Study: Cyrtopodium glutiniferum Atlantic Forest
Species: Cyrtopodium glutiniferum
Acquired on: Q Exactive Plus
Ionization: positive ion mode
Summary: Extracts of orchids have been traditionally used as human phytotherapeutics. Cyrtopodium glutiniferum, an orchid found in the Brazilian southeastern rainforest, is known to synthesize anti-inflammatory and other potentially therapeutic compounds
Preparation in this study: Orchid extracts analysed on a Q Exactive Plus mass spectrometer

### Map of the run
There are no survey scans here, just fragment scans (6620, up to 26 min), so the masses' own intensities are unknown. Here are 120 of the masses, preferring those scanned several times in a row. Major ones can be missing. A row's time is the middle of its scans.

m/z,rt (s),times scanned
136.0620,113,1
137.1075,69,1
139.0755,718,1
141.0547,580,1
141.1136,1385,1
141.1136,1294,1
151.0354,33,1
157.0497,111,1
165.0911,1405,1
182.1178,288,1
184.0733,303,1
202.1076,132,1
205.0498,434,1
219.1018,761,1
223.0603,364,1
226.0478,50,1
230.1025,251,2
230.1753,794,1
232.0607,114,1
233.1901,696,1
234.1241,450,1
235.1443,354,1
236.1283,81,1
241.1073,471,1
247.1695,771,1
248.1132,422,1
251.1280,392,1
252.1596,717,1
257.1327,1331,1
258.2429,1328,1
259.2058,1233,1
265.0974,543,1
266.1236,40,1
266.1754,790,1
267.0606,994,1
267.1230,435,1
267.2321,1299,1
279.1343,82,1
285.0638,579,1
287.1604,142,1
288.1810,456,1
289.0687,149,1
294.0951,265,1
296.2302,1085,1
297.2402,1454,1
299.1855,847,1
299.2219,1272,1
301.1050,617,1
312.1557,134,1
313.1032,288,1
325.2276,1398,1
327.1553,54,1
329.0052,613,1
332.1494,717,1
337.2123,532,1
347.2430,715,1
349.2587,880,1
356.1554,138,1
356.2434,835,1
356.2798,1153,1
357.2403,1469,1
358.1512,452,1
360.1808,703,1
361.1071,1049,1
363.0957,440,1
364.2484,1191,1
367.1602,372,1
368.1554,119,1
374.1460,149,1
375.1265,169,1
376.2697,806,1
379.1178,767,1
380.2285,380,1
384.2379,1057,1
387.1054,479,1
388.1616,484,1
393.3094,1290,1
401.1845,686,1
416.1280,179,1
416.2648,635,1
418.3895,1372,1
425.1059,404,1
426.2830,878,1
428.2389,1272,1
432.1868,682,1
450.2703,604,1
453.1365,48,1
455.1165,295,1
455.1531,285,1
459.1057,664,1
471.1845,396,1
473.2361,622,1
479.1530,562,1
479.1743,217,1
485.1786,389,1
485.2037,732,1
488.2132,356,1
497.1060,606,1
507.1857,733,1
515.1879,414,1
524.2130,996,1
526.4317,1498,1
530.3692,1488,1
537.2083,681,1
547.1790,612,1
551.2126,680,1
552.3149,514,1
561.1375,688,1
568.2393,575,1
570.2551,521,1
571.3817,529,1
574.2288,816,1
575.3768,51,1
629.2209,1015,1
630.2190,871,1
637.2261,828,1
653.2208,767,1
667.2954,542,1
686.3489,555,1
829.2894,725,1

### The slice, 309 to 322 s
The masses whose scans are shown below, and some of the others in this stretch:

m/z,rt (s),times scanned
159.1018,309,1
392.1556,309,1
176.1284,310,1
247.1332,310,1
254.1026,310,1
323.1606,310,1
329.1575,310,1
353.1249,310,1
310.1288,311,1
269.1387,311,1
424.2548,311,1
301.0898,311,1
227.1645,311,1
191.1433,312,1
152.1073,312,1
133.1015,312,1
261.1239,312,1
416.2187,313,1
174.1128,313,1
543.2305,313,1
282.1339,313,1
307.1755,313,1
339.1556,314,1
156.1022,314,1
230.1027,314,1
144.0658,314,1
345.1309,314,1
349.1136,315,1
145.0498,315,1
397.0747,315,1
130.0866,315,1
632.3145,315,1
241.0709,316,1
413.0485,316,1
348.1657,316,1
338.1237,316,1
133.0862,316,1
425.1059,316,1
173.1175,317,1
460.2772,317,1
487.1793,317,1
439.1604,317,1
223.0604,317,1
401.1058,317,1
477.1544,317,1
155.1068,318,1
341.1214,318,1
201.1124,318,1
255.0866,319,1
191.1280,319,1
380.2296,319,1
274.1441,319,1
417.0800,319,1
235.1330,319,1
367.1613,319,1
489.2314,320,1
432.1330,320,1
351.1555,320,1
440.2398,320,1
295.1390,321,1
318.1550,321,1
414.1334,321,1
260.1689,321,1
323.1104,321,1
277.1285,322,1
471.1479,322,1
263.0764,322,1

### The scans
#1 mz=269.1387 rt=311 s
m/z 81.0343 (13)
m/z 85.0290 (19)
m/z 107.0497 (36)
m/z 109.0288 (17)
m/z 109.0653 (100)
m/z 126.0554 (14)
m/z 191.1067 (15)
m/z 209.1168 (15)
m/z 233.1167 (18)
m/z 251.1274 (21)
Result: Ion C14H21O5+, likely [M+H]+ of C14H20O5; structure open.
Fragment ions: 81.0343 C5H5O+ | 85.0290 C4H5O2+ | 107.0497 C7H7O+ | 109.0288 C6H5O2+ | 109.0653 C7H9O+ | 191.1067 C12H15O2+ (loss of C2H6O3)

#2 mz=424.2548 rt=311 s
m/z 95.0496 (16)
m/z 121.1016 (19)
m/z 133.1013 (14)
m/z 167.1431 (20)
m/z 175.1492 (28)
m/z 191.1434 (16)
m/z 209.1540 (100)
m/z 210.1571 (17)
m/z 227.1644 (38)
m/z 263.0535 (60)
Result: Ion C19H38NO9+, likely [M+NH4]+ of C19H34O9; structure open.
Possible structures for C19H34O9 [M+NH4]+ (probability): CC1CCC2(O1)C(C)(O)CC(O)C(OC1OC(CO)C(O)C(O)C1O)C2(C)C 0.05 | CC(O)C=CC1(O)C(C)C(O)C(OC2OC(CO)C(O)C(O)C2O)CC1(C)C 0.05 | CC(C=CC1(O)C(C)(C)CCC(O)C1(C)O)OC1OC(CO)C(O)C(O)C1O 0.04 | none of these 0.86
Fragment ions: 95.0496 C6H7O+ | 121.1016 C9H13+ | 133.1013 C10H13+ | 167.1431 C11H19O+ | 175.1492 C13H19+ | 191.1434 C13H19O+ | 209.1540 C13H21O2+ | 227.1644 C13H23O3+

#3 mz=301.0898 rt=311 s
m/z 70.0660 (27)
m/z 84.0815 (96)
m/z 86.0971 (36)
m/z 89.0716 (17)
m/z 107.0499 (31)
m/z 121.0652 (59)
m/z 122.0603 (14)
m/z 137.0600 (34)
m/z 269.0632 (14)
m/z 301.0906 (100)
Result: Fragments with one fitting formula: 122.0603 C7H8NO+, 121.0652 C8H9O+, 107.0499 C7H7O+, 89.0716 C3H9N2O+, 86.0971 C5H12N+, 84.0815 C5H10N+.

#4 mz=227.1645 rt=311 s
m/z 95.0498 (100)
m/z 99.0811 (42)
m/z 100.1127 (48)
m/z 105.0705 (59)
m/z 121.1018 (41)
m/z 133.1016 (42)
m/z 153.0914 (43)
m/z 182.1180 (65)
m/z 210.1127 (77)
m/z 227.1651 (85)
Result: Fragments with one fitting formula: 121.1018 C9H13+, 99.0811 C6H11O+, 95.0498 C6H7O+.

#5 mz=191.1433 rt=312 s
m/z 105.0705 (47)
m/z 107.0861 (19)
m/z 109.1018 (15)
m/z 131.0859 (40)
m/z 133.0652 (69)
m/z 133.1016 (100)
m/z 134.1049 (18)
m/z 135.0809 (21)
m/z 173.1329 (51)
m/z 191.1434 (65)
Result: Ion formula C13H19O+; adduct and structure open.
Possible structures for C13H18O [M+H]+ (probability): 4-(2,6,6-trimethylcyclohex-2-en-1-ylidene)but-3-en-2-one, CC(=O)C=C=C1C(C)=CCCC1(C)C 0.10 | 4-(2,4,4-trimethylcyclohexa-1,5-dien-1-yl)but-3-en-2-one, CC(=O)C=CC1=C(C)CC(C)(C)C=C1 0.04 | none of these 0.86
Fragment ions: 105.0705 C8H9+ (loss of C5H10O) | 107.0861 C8H11+ (loss of C5H8O) | 109.1018 C8H13+ (loss of C5H6O) | 131.0859 C10H11+ (loss of C3H8O) | 133.0652 C9H9O+ (loss of C4H10) | 133.1016 C10H13+ (loss of C3H6O) | 135.0809 C9H11O+ (loss of C4H8) | 173.1329 C13H17+ (loss of H2O) | 191.1434 precursor

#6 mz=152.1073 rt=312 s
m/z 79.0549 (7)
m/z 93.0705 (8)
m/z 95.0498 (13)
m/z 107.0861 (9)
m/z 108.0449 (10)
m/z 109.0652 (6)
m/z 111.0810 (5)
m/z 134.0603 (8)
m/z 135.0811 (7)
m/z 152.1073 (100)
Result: Ion formula probably C9H14NO+.
Fragment ions: 79.0549 C6H7+ (loss of C3H7NO) | 93.0705 C7H9+ (loss of C2H5NO) | 95.0498 C6H7O+ (loss of C3H7N) | 107.0861 C8H11+ (loss of CH3NO) | 108.0449 C6H6NO+ (loss of C3H8) | 109.0652 C7H9O+ (loss of C2H5N) | 111.0810 C7H11O+ (loss of C2H3N) | 135.0811 C9H11O+ (loss of NH3) | 152.1073 precursor

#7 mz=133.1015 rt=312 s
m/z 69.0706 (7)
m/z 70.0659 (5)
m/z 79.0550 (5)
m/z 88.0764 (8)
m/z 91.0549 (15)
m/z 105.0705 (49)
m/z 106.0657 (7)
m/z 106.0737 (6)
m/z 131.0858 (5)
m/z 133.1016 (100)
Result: Losses from the precursor: C2H4 to 105.0705, C3H6 to 91.0549. Fragments with one fitting formula: 131.0858 C10H11+, 105.0705 C8H9+, 91.0549 C7H7+, 79.0550 C6H7+, 69.0706 C5H9+.

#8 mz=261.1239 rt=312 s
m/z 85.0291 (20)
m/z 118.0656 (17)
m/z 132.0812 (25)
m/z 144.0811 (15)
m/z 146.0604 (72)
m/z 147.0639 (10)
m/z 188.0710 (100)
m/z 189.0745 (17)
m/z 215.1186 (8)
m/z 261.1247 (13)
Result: Tentatively 3-(1H-indol-3-yl)-2-(2-oxopropylamino)propanoic acid, CC(=O)CNC(Cc1c[nH]c2ccccc12)C(=O)O or a related isomer (C14H16N2O3, [M+H]+). Class: Indoles and derivatives.
Possible structures for C14H16N2O3 [M+H]+ (probability): 3-(1H-indol-3-yl)-2-(2-oxopropylamino)propanoic acid, CC(=O)CNC(Cc1c[nH]c2ccccc12)C(=O)O 0.26 | CC(C=O)NC(Cc1c[nH]c2ccccc12)C(=O)O 0.04 | none of these 0.70
Fragment ions: 85.0291 C4H5O2+ | 118.0656 C8H8N+ | 132.0812 C9H10N+ | 144.0811 C10H10N+ | 146.0604 C9H8NO+ | 188.0710 C11H10NO2+ (loss of C3H7NO) | 215.1186 C13H15N2O+ (loss of CH2O2) | 261.1247 precursor

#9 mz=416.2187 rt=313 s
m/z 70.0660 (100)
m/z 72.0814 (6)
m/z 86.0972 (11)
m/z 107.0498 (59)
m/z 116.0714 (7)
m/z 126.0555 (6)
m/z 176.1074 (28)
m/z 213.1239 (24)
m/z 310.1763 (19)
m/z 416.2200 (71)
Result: Ion C22H30N3O5+, likely [M+H]+ of C22H29N3O5; structure open. Class: Carboxylic acids and derivatives.
Possible structures for C22H29N3O5 [M+H]+ (probability): O=C(O)C1CCCN1C(=O)C1CCCN1C(=O)C1CCCN1Cc1ccccc1O (in silico) 0.09 | O=C(O)C1CCCN1C(=O)C1CCCN1C(=O)C1CCCN1Cc1ccc(O)cc1 (in silico) 0.03 | none of these 0.88
Fragment ions: 70.0660 C4H8N+ | 72.0814 C4H10N+ | 86.0972 C5H12N+ | 107.0498 C7H7O+ | 116.0714 C5H10NO2+ | 126.0555 C6H8NO2+ | 176.1074 C11H14NO+ | 213.1239 C10H17N2O3+ | 416.2200 precursor

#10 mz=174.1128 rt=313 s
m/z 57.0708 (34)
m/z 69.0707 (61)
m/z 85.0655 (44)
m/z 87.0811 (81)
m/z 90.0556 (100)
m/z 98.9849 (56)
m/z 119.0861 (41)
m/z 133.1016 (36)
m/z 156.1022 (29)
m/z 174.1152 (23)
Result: Ion C8H16NO3+, likely [M+H]+ of C8H15NO3; structure open.
Fragment ions: 57.0708 C4H9+ | 69.0707 C5H9+ | 85.0655 C5H9O+ (loss of C3H7NO2) | 87.0811 C5H11O+ (loss of C3H5NO2) | 90.0556 C3H8NO2+ (loss of C5H8O) | 156.1022 C8H14NO2+ (loss of H2O) | 174.1152 precursor

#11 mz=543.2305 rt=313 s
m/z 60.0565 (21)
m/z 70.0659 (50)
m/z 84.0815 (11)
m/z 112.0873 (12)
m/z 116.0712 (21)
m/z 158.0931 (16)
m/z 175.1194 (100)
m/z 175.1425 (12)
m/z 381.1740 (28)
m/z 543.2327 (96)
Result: Fragments with one fitting formula: 158.0931 C6H12N3O2+, 116.0712 C5H10NO2+, 112.0873 C5H10N3+, 84.0815 C5H10N+.

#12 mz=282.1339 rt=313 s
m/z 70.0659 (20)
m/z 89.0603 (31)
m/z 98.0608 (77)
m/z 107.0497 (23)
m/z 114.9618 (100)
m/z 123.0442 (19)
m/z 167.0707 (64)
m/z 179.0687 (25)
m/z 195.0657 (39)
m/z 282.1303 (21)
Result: Ion C14H20NO5+, likely [M+H]+ of C14H19NO5; structure open.
Possible structures for C14H19NO5 [M+H]+ (probability): Trimetozine, COc1cc(C(=O)N2CCOCC2)cc(OC)c1OC 0.25 | COC1OC2COC(c3ccccc3)OC2C(O)C1N 0.04 | none of these 0.71
Fragment ions: 70.0659 C4H8N+ | 89.0603 C4H9O2+ | 98.0608 C5H8NO+ | 107.0497 C7H7O+ | 123.0442 C7H7O2+ | 167.0707 C9H11O3+ | 195.0657 C10H11O4+ (loss of C4H9NO)

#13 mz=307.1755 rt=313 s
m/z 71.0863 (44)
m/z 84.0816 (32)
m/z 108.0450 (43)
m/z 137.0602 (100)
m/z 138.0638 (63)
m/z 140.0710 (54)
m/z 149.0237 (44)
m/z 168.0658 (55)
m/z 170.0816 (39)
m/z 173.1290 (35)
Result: Fragments with one fitting formula: 173.1290 C8H17N2O2+, 170.0816 C8H12NO3+, 168.0658 C8H10NO3+, 140.0710 C7H10NO2+, 108.0450 C6H6NO+, 84.0816 C5H10N+.

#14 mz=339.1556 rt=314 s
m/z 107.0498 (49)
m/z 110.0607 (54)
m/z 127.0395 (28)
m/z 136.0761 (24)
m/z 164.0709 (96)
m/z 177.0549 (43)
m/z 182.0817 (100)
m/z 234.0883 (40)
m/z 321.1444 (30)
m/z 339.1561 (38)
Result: Ion formula C16H23N2O6+; adduct and structure open. A better scan would help confirm this.
Fragment ions: 107.0498 C7H7O+ | 110.0607 C6H8NO+ | 127.0395 C6H7O3+ | 136.0761 C8H10NO+ | 164.0709 C9H10NO2+ | 177.0549 C10H9O3+ | 182.0817 C9H12NO3+ | 339.1561 precursor

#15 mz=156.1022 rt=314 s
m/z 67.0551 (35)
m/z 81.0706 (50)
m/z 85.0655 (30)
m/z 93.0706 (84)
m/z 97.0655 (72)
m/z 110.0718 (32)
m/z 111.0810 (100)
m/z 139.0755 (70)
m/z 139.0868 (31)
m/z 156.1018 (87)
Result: Ion formula C8H14NO2+; adduct and structure open.
Fragment ions: 67.0551 C5H7+ (loss of C3H7NO2) | 81.0706 C6H9+ (loss of C2H5NO2) | 85.0655 C5H9O+ (loss of C3H5NO) | 93.0706 C7H9+ (loss of CH5NO2) | 97.0655 C6H9O+ (loss of C2H5NO) | 111.0810 C7H11O+ (loss of CH3NO) | 139.0755 C8H11O2+ (loss of NH3) | 156.1018 precursor

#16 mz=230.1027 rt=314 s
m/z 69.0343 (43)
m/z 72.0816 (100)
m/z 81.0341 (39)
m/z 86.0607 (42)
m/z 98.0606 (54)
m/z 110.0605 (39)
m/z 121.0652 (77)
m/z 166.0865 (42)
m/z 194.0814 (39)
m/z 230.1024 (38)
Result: Ion formula C10H16NO5+; adduct and structure open.
Fragment ions: 69.0343 C4H5O+ | 72.0816 C4H10N+ | 81.0341 C5H5O+ | 86.0607 C4H8NO+ | 98.0606 C5H8NO+ | 110.0605 C6H8NO+ | 121.0652 C8H9O+ | 166.0865 C9H12NO2+ (loss of CH2O2 + H2O) | 194.0814 C10H12NO3+ (loss of 2 H2O) | 230.1024 precursor

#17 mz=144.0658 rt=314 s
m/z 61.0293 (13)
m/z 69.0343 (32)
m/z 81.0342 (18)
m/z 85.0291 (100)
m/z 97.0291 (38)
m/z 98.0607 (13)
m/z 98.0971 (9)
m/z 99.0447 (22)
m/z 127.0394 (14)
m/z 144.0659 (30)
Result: Ion formula C6H10NO3+; adduct and structure open.
Fragment ions: 61.0293 C2H5O2+ (loss of C4H5NO) | 69.0343 C4H5O+ (loss of C2H5NO2) | 81.0342 C5H5O+ (loss of CH5NO2) | 85.0291 C4H5O2+ (loss of C2H5NO) | 97.0291 C5H5O2+ (loss of CH5NO) | 98.0607 C5H8NO+ (loss of CH2O2) | 99.0447 C5H7O2+ (loss of CH3NO) | 127.0394 C6H7O3+ (loss of NH3) | 144.0659 precursor

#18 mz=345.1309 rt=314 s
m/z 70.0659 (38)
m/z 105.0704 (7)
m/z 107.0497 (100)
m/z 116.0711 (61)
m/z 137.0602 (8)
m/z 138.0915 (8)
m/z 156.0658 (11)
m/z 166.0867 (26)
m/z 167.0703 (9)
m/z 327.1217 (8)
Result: Fragments with one fitting formula: 156.0658 C7H10NO3+, 138.0915 C8H12NO+, 137.0602 C8H9O2+, 116.0711 C5H10NO2+, 107.0497 C7H7O+, 105.0704 C8H9+.

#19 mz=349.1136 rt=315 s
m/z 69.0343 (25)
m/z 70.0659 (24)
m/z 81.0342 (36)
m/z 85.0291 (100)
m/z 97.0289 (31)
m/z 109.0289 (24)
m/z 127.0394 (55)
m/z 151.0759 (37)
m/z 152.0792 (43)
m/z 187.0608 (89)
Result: Best formula C14H20O10 as [M+H]+; not identified further.
Fragment ions: 69.0343 C4H5O+ | 81.0342 C5H5O+ | 85.0291 C4H5O2+ | 97.0289 C5H5O2+ | 109.0289 C6H5O2+ | 127.0394 C6H7O3+ | 151.0759 C9H11O2+ | 187.0608 C8H11O5+

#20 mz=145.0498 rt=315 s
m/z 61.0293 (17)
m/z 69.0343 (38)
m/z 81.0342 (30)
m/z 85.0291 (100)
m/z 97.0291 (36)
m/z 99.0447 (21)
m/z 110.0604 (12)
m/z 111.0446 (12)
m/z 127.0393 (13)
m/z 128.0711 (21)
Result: Ion formula C6H9O4+; adduct and structure open. Possibly formed in the source.
Fragment ions: 61.0293 C2H5O2+ (loss of C4H4O2) | 69.0343 C4H5O+ (loss of C2H4O3) | 81.0342 C5H5O+ (loss of CH2O2 + H2O) | 85.0291 C4H5O2+ (loss of C2H4O2) | 97.0291 C5H5O2+ (loss of CH4O2) | 99.0447 C5H7O2+ (loss of CH2O2) | 127.0393 C6H7O3+ (loss of H2O)

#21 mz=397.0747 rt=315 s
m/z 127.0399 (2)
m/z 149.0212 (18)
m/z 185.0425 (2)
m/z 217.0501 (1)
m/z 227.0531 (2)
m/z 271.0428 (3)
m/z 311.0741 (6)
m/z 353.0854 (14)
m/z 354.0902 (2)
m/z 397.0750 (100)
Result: Ion C15H18NaO11+, likely [M+Na]+ of C15H18O11; structure open.
Possible structures for C15H18O11 [M+Na]+ (probability): Cc1occc(=O)c1OC1OC(COC(=O)CC(=O)O)C(O)C(O)C1O (in silico) 0.17 | Cc1cc(OC2OC(COC(=O)CC(=O)O)C(O)C(O)C2O)cc(=O)o1 (in silico) 0.03 | none of these 0.80
Fragment ions: 127.0399 C6H7O3+ | 149.0212 C6H6NaO3+ | 185.0425 C6H10NaO5+ | 217.0501 C12H9O4+ | 227.0531 C8H12NaO6+ | 271.0428 C9H12NaO8+ | 311.0741 C12H16NaO8+ (loss of C3H2O3) | 353.0854 C14H18NaO9+ (loss of CO2) | 397.0750 precursor

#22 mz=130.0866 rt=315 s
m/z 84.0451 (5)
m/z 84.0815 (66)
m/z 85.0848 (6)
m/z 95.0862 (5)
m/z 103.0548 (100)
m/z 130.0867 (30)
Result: Ion C6H12NO2+, likely [M+H]+ of C6H11NO2; structure open. Much of the strong signal is not assigned to this ion.

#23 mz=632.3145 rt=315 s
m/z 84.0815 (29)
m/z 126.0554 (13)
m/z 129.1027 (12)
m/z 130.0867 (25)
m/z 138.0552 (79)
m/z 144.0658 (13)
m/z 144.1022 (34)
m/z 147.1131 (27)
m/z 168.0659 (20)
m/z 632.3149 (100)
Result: Ion C27H46N5O12+, likely [M+H]+ of C27H45N5O12; structure open.
Fragment ions: 84.0815 C5H10N+ | 126.0554 C6H8NO2+ | 129.1027 C6H13N2O+ | 130.0867 C6H12NO2+ | 138.0552 C7H8NO2+ | 144.0658 C6H10NO3+ | 144.1022 C7H14NO2+ | 147.1131 C6H15N2O2+ | 168.0659 C8H10NO3+ | 632.3149 precursor

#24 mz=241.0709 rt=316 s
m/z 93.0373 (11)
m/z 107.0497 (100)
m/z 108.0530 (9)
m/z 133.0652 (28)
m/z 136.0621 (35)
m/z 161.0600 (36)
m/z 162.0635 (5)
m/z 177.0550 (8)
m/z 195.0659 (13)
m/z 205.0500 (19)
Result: Likely Eucomic acid, O=C(O)CC(O)(Cc1ccc(O)cc1)C(=O)O or a close isomer (C11H12O6, [M+H]+).
Possible structures for C11H12O6 [M+H]+ (probability): Eucomic acid, O=C(O)CC(O)(Cc1ccc(O)cc1)C(=O)O 0.30 | 2-hydroxy-2-[2-(4-hydroxyphenyl)ethyl]propanedioic acid, O=C(O)C(O)(CCc1ccc(O)cc1)C(=O)O 0.04 | O=C(O)C(Cc1ccc(O)c(CO)c1)C(=O)O 0.03 | none of these 0.63
Fragment ions: 107.0497 C7H7O+ | 133.0652 C9H9O+ | 161.0600 C10H9O2+ (loss of CH4O4) | 177.0550 C10H9O3+ (loss of CH2O2 + H2O) | 195.0659 C10H11O4+ (loss of CH2O2) | 205.0500 C11H9O4+ (loss of 2 H2O)

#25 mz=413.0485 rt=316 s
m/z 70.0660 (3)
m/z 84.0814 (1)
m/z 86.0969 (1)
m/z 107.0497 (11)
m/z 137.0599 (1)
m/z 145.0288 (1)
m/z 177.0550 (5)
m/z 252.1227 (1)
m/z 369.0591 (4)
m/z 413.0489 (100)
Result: Elutes with scan 21, and together they fit one molecule, C15H18O11, as [M+Na]+ there and [M+K]+ here. Without that clue: Losses from the precursor: CO2 to 369.0591. Fragments with one fitting formula: 107.0497 C7H7O+, 86.0969 C5H12N+, 84.0814 C5H10N+.

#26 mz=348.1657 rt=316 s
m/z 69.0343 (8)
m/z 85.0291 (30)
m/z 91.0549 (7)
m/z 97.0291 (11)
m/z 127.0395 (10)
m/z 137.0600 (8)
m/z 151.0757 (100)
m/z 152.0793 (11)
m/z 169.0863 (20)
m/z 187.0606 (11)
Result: Level 3: related to the [M+NH4]+ ion of 2-Hydroxy-4-(2-hydroxyethyl)phenyl-beta-D-glucopyranoside, OCCc1ccc(OC2OC(CO)C(O)C(O)C2O)c(O)c1, with +CH2 (+14.0157 Da). Ion C15H26NO8+, neutral C15H22O8. Most simply one more CH2 (methylated form or homolog), position undetermined. The scaffold is a hypothesis.
Fragment ions: 69.0343 C4H5O+ | 85.0291 C4H5O2+ | 91.0549 C7H7+ | 97.0291 C5H5O2+ | 127.0395 C6H7O3+ | 137.0600 C8H9O2+ | 151.0757 C9H11O2+ | 169.0863 C9H13O3+

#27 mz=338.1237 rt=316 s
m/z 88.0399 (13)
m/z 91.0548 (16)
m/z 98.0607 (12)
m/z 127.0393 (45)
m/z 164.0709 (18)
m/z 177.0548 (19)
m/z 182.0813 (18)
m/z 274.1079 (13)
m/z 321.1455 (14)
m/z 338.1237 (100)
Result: Ion C16H20NO7+, likely [M+H]+ of C16H19NO7; structure open.
Fragment ions: 88.0399 C3H6NO2+ | 91.0548 C7H7+ | 98.0607 C5H8NO+ | 127.0393 C6H7O3+ | 164.0709 C9H10NO2+ | 177.0548 C10H9O3+ | 182.0813 C9H12NO3+ | 274.1079 C15H16NO4+ (loss of CH2O2 + H2O) | 338.1237 precursor

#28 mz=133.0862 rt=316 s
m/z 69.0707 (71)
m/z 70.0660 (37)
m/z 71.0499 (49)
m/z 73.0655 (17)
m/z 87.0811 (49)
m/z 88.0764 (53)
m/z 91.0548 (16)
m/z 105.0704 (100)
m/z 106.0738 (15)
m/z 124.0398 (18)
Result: Losses from the precursor: CH2O2 to 87.0811, C2H4O2 to 73.0655, CH2O2 + H2O to 69.0707. Fragments with one fitting formula: 88.0764 C4H10NO+, 87.0811 C5H11O+, 73.0655 C4H9O+.

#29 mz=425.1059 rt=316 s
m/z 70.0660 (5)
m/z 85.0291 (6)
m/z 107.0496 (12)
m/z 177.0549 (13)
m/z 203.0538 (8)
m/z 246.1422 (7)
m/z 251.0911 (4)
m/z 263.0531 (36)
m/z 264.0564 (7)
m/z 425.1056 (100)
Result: Losses from the precursor: C6H10O5 to 263.0531. Fragments with one fitting formula: 107.0496 C7H7O+, 85.0291 C4H5O2+.

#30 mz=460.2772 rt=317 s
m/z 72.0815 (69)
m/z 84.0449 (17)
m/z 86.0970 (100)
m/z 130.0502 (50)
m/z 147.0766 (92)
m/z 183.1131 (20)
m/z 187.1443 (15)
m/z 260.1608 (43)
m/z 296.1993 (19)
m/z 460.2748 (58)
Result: Fragments with one fitting formula: 147.0766 C5H11N2O3+, 130.0502 C5H8NO3+, 86.0970 C5H12N+, 84.0449 C4H6NO+, 72.0815 C4H10N+. Tentative formulas, best first: C20H38N5O7+, score 0.14.

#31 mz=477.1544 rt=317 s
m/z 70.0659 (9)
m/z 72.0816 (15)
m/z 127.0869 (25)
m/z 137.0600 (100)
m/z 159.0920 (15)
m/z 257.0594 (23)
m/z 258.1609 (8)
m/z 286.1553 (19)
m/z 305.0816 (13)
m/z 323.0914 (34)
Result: Fragments with one fitting formula: 159.0920 C10H11N2+, 127.0869 C6H11N2O+.

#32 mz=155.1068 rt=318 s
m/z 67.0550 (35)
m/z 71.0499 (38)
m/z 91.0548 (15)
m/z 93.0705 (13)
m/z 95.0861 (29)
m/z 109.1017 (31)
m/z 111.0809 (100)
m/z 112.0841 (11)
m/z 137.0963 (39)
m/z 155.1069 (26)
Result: Ion formula C9H15O2+; adduct and structure open.
Fragment ions: 67.0550 C5H7+ (loss of C4H8O2) | 71.0499 C4H7O+ (loss of C5H8O) | 91.0548 C7H7+ | 93.0705 C7H9+ (loss of C2H6O2) | 95.0861 C7H11+ (loss of C2H4O2) | 109.1017 C8H13+ (loss of CH2O2) | 111.0809 C7H11O+ (loss of C2H4O) | 137.0963 C9H13O+ (loss of H2O) | 155.1069 precursor

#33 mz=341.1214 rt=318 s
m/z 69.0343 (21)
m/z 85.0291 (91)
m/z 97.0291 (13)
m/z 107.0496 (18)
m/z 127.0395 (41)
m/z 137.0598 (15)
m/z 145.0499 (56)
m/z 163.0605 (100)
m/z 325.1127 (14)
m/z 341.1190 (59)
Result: Fragments with one fitting formula: 163.0605 C6H11O5+, 145.0499 C6H9O4+, 127.0395 C6H7O3+, 107.0496 C7H7O+, 97.0291 C5H5O2+, 85.0291 C4H5O2+. Tentative formulas, best first: C14H22NaO8+, score 0.14.

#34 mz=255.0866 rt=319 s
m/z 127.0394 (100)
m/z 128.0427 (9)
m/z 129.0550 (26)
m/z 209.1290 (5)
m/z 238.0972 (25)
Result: Ion C12H15O6+, likely [M+H]+ of C12H14O6; structure open.
Fragment ions: 127.0394 C6H7O3+ | 129.0550 C6H9O3+

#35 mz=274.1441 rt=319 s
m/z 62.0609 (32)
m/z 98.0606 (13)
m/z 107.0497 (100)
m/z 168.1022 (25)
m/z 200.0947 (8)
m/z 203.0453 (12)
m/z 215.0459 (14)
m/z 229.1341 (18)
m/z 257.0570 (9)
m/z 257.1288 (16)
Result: Ion C16H20NO3+, likely [M+H]+ of C16H19NO3; structure open.
Possible structures for C16H19NO3 [M+H]+ (probability): OCCN(Cc1ccccc1O)Cc1ccccc1O 0.18 | none of these 0.82
Fragment ions: 62.0609 C2H8NO+ | 98.0606 C5H8NO+ | 107.0497 C7H7O+ | 168.1022 C9H14NO2+

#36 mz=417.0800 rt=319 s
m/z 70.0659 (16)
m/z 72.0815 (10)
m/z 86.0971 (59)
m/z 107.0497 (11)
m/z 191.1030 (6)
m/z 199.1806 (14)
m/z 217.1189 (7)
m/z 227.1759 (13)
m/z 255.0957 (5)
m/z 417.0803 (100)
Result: Fragments with one fitting formula: 107.0497 C7H7O+, 86.0971 C5H12N+, 72.0815 C4H10N+.

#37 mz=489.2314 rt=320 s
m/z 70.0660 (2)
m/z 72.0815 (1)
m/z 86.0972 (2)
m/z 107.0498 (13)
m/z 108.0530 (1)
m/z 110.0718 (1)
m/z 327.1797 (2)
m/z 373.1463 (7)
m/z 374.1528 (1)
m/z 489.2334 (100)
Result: Losses from the precursor: C6H10O5 to 327.1797. Fragments with one fitting formula: 110.0718 C5H8N3+, 107.0498 C7H7O+, 86.0972 C5H12N+, 72.0815 C4H10N+.

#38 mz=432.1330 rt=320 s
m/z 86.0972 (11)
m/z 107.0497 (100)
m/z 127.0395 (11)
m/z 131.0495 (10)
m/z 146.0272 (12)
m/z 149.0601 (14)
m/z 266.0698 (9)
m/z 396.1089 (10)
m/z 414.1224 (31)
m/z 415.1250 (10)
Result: Tentative formulas, best first: C18H26NO9S+, score 0.83. Top candidate: [M+H]+ of C18H25NO9S. Under C18H26NO9S+: fragment formulas: 414.1224 C18H24NO8S+, 266.0698 C9H16NO6S+, 149.0601 C9H9O2+, 146.0272 C5H8NO2S+, 131.0495 C9H7O+, 127.0395 C6H7O3+, 107.0497 C7H7O+, 86.0972 C5H12N+.

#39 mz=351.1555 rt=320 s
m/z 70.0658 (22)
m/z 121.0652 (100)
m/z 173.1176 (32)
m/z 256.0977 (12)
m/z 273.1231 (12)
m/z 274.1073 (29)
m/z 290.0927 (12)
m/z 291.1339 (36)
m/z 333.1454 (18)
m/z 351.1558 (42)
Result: Ion C17H23N2O6+, likely [M+H]+ of C17H22N2O6; structure open.
Fragment ions: 70.0658 C4H8N+ | 121.0652 C8H9O+ | 173.1176 C9H17O3+ | 256.0977 C15H14NO3+ | 333.1454 C17H21N2O5+ (loss of H2O) | 351.1558 precursor

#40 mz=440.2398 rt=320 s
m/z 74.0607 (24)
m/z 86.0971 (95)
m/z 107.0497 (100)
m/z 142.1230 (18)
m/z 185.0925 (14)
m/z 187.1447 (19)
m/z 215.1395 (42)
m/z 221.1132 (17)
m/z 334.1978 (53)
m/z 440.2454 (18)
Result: Ion formula probably C21H34N3O7+. This ion alone may not settle the call.
Fragment ions: 74.0607 C3H8NO+ | 86.0971 C5H12N+ | 107.0497 C7H7O+ | 142.1230 C8H16NO+ | 185.0925 C8H13N2O3+ | 187.1447 C9H19N2O2+ | 215.1395 C10H19N2O3+ | 221.1132 C8H17N2O5+ | 334.1978 C14H28N3O6+ | 440.2454 precursor

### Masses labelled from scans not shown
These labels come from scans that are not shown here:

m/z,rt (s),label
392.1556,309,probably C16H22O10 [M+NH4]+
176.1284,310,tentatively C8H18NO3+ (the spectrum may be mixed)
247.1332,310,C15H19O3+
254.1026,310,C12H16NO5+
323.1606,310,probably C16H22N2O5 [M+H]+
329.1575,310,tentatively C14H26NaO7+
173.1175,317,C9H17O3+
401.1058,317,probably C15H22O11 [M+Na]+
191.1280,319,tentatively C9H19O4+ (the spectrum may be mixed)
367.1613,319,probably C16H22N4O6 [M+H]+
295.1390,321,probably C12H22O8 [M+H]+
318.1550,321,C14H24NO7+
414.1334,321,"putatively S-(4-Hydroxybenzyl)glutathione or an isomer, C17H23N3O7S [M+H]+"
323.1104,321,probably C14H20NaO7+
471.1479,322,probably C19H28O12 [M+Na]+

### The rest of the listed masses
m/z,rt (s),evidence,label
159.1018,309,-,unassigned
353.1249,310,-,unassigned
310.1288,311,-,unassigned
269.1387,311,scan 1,probably C14H20O5 [M+H]+
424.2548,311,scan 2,probably C19H34O9 [M+NH4]+
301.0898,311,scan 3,unassigned
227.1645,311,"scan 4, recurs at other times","unassigned (perhaps background, or a peak's tail)"
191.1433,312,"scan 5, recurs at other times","C13H19O+ (perhaps background, or a peak's tail)"
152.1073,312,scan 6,tentatively C9H14NO+
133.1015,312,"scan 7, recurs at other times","unassigned (perhaps background, or a peak's tail)"
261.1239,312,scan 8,"tentatively 3-(1H-indol-3-yl)-2-(2-oxopropylamino)propanoic acid or an isomer, C14H16N2O3 [M+H]+"
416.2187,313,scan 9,probably C22H29N3O5 [M+H]+
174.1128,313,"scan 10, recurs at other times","probably C8H15NO3 [M+H]+ (perhaps background, or a peak's tail)"
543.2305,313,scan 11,unassigned
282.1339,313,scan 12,probably C14H19NO5 [M+H]+
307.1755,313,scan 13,unassigned
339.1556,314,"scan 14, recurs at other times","probably C16H23N2O6+ (perhaps background, or a peak's tail)"
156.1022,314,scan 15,C8H14NO2+
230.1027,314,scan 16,C10H16NO5+
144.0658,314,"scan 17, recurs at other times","C6H10NO3+ (perhaps background, or a peak's tail)"
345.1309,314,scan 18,unassigned
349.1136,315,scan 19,probably C14H20O10 [M+H]+
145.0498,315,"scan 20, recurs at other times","C6H9O4+ (perhaps background, or a peak's tail)"
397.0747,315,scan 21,probably C15H18O11 [M+Na]+
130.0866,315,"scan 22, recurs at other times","probably C6H11NO2 [M+H]+ (the spectrum may be mixed) (perhaps background, or a peak's tail)"
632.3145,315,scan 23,probably C27H45N5O12 [M+H]+
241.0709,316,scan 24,"likely Eucomic acid or an isomer, C11H12O6 [M+H]+"
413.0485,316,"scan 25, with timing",probably [M+K]+ of the molecule that gives 397.0747 (C15H18O11)
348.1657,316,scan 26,probably C15H22O8 [M+NH4]+
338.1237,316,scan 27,probably C16H19NO7 [M+H]+
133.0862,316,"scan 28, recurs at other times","unassigned (perhaps background, or a peak's tail)"
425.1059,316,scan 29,unassigned
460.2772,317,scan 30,unassigned
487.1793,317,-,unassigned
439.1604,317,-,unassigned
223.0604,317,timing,probably [M+H-H2O]+ of the molecule that gives 241.0709 (likely Eucomic acid or an isomer)
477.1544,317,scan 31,unassigned
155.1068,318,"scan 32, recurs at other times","C9H15O2+ (perhaps background, or a peak's tail)"
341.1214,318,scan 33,unassigned
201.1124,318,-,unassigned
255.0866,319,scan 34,probably C12H14O6 [M+H]+
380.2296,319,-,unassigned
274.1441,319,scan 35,probably C16H19NO3 [M+H]+
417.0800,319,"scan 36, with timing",probably [M+K]+ of the molecule that gives 401.1058 (C15H22O11)
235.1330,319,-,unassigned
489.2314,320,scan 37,unassigned
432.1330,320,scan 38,unassigned
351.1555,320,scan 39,probably C17H22N2O6 [M+H]+
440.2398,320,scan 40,tentatively C21H34N3O7+
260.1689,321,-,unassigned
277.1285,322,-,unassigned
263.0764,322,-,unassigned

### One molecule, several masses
- At 315 s, 2 masses probably come from one molecule, C15H18O11: 397.0747 [M+Na]+ and 413.0485 [M+K]+.
- At 316 s, 2 masses probably come from one molecule, likely Eucomic acid or an isomer (C11H12O6): 241.0709 [M+H]+ and 223.0604 [M+H-H2O]+.
- At 317 s, 2 masses probably come from one molecule, C15H22O11: 401.1058 [M+Na]+ and 417.0800 [M+K]+.